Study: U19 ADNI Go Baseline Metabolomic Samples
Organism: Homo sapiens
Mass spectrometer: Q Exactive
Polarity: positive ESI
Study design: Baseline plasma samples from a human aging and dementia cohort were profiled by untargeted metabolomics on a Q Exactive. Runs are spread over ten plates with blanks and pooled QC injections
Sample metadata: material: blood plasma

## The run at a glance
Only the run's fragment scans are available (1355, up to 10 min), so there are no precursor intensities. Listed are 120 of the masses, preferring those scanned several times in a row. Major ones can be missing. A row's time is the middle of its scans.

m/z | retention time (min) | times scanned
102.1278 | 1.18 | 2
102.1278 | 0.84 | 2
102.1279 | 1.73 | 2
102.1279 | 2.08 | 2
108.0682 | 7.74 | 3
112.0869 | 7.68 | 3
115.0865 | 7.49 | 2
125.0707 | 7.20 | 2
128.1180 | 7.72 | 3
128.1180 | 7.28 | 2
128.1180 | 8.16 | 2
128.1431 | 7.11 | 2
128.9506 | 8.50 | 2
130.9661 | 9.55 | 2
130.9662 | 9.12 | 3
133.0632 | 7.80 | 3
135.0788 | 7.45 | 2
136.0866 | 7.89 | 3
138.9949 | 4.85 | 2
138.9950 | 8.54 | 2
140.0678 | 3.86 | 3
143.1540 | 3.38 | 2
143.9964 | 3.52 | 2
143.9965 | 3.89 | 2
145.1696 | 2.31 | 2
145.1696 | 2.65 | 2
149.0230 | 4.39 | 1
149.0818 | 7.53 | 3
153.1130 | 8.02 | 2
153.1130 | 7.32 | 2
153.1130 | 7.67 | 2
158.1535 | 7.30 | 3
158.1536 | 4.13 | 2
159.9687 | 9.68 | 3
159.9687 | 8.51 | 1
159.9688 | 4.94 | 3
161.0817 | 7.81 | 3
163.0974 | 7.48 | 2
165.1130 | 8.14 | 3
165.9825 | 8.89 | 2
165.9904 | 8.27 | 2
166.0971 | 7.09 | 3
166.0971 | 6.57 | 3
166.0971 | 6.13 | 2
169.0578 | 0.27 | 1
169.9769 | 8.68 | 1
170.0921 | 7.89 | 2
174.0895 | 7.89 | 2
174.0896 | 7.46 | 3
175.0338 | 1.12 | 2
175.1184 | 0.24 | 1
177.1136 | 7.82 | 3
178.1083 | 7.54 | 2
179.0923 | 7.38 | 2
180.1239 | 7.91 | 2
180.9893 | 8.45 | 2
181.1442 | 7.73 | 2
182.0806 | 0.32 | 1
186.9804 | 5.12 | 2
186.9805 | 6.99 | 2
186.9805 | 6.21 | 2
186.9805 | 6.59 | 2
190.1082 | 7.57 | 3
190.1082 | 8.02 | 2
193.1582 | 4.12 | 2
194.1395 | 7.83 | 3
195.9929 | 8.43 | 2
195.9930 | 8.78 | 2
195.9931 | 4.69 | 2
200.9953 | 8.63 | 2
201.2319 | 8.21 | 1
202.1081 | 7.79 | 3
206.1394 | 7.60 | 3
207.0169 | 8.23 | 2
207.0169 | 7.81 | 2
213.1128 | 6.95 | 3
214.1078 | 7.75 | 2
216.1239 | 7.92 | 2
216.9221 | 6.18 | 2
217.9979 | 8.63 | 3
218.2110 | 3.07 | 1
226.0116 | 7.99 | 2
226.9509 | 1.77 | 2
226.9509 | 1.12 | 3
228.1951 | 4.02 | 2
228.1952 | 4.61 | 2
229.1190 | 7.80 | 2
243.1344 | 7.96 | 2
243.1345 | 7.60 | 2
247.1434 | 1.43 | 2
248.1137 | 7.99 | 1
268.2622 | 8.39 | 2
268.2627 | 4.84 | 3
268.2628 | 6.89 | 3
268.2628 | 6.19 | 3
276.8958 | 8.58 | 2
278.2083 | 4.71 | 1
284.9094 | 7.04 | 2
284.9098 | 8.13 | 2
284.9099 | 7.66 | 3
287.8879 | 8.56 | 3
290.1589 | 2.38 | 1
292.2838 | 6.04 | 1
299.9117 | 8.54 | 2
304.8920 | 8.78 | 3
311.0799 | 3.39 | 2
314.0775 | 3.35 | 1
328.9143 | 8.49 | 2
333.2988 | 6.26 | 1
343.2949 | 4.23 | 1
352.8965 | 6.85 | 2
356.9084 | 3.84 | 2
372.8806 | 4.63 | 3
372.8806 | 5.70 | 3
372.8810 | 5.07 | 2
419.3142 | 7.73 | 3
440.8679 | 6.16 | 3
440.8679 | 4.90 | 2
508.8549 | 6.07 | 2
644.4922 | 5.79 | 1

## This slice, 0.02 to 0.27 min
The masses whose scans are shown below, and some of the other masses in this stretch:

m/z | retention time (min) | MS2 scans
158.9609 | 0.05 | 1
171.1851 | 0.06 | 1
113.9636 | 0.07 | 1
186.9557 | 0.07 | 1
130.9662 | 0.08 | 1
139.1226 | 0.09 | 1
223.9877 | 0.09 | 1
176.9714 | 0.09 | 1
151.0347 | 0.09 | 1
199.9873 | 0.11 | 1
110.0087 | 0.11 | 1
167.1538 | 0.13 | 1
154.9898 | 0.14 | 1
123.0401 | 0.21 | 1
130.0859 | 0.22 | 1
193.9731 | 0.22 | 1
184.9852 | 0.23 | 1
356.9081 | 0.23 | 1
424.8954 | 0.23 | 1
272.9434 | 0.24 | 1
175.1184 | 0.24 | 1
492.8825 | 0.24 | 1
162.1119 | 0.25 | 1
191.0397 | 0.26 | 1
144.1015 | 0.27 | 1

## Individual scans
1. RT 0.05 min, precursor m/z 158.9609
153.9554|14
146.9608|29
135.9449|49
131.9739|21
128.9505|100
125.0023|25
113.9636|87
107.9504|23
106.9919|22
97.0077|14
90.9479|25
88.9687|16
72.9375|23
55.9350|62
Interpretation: Likely inorganic or metal-containing ion. Estimated probability 0.80.

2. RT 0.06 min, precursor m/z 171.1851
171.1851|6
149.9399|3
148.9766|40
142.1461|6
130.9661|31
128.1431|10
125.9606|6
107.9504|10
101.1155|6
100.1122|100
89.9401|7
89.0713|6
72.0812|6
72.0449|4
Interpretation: Ion C10H23N2+, likely [M+H]+ of C10H22N2; structure open. A better scan would help confirm this. Estimated probability 0.83.
Peak formulas, by exact mass:
- 72.0812 C4H10N+ (loss of C6H13N)
- 100.1122 C6H14N+ (loss of C4H9N)
- 128.1431 C8H18N+ (loss of C2H5N)
- 171.1851 C10H23N2+ (precursor)
Structure candidates for C10H22N2 [M+H]+, most likely first:
- N,N,N',N'-tetraethylethene-1,2-diamine, CCN(C=CN(CC)CC)CC, p=0.16
- something else, p=0.84

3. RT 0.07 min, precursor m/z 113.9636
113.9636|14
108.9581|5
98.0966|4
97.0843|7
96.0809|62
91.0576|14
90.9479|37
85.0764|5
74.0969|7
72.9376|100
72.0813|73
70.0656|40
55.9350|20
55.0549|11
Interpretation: Probably not a sample metabolite as such: iron adduct ion, FeC2H4NO+. A better scan would help confirm this. Estimated probability 0.95.

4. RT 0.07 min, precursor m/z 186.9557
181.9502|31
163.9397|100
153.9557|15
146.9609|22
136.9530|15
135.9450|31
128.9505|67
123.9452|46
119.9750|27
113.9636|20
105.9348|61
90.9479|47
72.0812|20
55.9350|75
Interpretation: Likely inorganic or metal-containing ion. Estimated probability 0.80.

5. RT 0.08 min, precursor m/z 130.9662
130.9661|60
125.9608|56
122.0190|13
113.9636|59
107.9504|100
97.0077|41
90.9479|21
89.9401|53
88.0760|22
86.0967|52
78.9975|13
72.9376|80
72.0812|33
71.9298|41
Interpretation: Probably not a sample metabolite as such: iron adduct ion, FeC2H5NO2+. Estimated probability 0.97.

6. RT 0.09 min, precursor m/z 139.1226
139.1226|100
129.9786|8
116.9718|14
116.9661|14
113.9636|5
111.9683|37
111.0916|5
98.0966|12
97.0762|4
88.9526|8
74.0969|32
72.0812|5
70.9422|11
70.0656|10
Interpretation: Ion formula probably C8H15N2+. This spectrum alone may not be enough to confirm it.

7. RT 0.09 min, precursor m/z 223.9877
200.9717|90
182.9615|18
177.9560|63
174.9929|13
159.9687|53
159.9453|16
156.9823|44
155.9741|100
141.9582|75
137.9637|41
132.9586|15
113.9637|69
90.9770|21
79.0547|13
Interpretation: Likely inorganic or metal-containing ion. Estimated probability 0.80.

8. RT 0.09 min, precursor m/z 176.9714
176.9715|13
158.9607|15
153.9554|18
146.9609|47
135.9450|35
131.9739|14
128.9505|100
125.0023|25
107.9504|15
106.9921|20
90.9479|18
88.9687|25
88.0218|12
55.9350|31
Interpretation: Likely inorganic or metal-containing ion. Estimated probability 0.80.

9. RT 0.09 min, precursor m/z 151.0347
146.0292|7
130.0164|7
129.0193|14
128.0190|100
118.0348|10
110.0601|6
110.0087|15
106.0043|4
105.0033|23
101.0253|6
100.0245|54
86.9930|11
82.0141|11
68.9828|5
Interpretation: Probably not a sample metabolite as such: magnesium adduct ion, MgC5H7N2O2+. Estimated probability 0.79.

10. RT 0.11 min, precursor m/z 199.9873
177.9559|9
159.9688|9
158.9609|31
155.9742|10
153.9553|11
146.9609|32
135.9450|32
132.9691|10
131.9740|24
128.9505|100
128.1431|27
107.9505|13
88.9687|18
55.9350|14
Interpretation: Likely inorganic or metal-containing ion. Estimated probability 0.80.

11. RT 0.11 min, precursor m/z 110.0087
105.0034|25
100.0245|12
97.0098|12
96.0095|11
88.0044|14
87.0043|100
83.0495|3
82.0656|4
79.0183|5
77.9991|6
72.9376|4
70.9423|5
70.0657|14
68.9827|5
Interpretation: Probably not a sample metabolite as such: magnesium adduct ion, MgC3H4NO2+. Estimated probability 0.94.

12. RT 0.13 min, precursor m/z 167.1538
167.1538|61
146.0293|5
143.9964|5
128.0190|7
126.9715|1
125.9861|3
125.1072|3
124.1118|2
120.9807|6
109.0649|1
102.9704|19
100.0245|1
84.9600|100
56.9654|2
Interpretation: Ion formula probably C10H19N2+. This spectrum alone may not be enough to confirm it. Much of the strong signal is not assigned to this ion.

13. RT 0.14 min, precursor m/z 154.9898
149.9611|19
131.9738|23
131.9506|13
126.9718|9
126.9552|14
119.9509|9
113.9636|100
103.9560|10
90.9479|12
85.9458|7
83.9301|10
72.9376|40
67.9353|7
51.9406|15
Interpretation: Likely inorganic or metal-containing ion. Estimated probability 0.80.

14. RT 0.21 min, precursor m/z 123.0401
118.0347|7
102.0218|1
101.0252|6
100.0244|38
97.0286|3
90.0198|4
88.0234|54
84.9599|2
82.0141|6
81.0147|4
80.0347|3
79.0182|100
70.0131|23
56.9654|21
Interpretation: Probably not a sample metabolite as such: magnesium adduct ion, MgC4H7N2O+. A better scan would help confirm this. Estimated probability 0.85.

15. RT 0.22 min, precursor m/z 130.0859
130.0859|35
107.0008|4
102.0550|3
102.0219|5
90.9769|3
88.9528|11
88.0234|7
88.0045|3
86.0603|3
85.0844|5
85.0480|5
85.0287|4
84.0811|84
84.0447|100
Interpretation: Tentatively Pipecolic acid, O=C(O)C1CCCCN1 (C6H11NO2, [M+H]+). Estimated probability 0.68.
Peak formulas, by exact mass:
- 84.0447 C4H6NO+ (loss of C2H6O)
- 84.0811 C5H10N+ (loss of CH2O2)
- 85.0287 C4H5O2+ (loss of C2H7N)
- 130.0859 C6H12NO2+ (precursor)
Structure candidates for C6H11NO2 [M+H]+, most likely first:
- Pipecolic acid, O=C(O)C1CCCCN1, p=0.68
- something else, p=0.32

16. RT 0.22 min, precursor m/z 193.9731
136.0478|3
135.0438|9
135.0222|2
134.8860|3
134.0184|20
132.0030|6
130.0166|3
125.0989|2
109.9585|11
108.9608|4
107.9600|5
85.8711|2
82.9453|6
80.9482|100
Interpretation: Likely inorganic or metal-containing ion. Estimated probability 0.80.

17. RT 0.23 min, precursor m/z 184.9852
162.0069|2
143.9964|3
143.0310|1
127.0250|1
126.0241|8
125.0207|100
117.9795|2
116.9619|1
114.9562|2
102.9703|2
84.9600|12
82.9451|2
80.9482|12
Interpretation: Likely inorganic or metal-containing ion. Estimated probability 0.80.

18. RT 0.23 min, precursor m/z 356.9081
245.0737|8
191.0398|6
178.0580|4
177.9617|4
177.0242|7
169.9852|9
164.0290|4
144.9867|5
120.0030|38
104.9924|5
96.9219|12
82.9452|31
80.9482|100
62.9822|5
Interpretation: Likely inorganic or metal-containing ion. A better scan would help confirm this. Estimated probability 0.78.

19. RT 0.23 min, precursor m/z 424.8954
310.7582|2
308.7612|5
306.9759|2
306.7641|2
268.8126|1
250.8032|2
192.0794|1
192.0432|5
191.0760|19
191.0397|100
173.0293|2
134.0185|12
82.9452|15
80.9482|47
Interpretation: Likely inorganic or metal-containing ion. A better scan would help confirm this. Estimated probability 0.78.

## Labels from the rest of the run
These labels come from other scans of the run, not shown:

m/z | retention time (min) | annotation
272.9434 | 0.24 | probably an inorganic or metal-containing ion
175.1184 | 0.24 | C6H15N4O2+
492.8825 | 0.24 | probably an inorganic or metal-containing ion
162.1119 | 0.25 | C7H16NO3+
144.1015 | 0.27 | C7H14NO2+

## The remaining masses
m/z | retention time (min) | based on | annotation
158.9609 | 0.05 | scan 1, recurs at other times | probably an inorganic or metal-containing ion (perhaps background, or a peak's tail)
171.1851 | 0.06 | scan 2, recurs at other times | probably C10H22N2 [M+H]+ (perhaps background, or a peak's tail)
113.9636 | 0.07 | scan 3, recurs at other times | probably an iron adduct ion (perhaps background, or a peak's tail)
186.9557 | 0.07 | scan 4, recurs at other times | probably an inorganic or metal-containing ion (perhaps background, or a peak's tail)
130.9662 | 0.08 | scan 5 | probably an iron adduct ion
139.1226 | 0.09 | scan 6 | tentatively C8H15N2+
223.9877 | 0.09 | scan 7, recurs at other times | probably an inorganic or metal-containing ion (perhaps background, or a peak's tail)
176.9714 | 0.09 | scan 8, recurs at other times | probably an inorganic or metal-containing ion (perhaps background, or a peak's tail)
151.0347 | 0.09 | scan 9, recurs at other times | probably a magnesium adduct ion (perhaps background, or a peak's tail)
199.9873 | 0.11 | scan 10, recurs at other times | probably an inorganic or metal-containing ion (perhaps background, or a peak's tail)
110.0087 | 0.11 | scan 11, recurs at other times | probably a magnesium adduct ion (perhaps background, or a peak's tail)
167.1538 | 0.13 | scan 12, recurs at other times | tentatively C10H19N2+ (the spectrum may be mixed) (perhaps background, or a peak's tail)
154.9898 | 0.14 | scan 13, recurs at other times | probably an inorganic or metal-containing ion (perhaps background, or a peak's tail)
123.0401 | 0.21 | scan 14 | probably a magnesium adduct ion
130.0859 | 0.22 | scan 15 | tentatively Pipecolic acid, C6H11NO2 [M+H]+
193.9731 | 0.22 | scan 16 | probably an inorganic or metal-containing ion
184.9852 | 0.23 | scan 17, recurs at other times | probably an inorganic or metal-containing ion (perhaps background, or a peak's tail)
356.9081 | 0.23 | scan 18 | probably an inorganic or metal-containing ion
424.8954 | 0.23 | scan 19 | probably an inorganic or metal-containing ion
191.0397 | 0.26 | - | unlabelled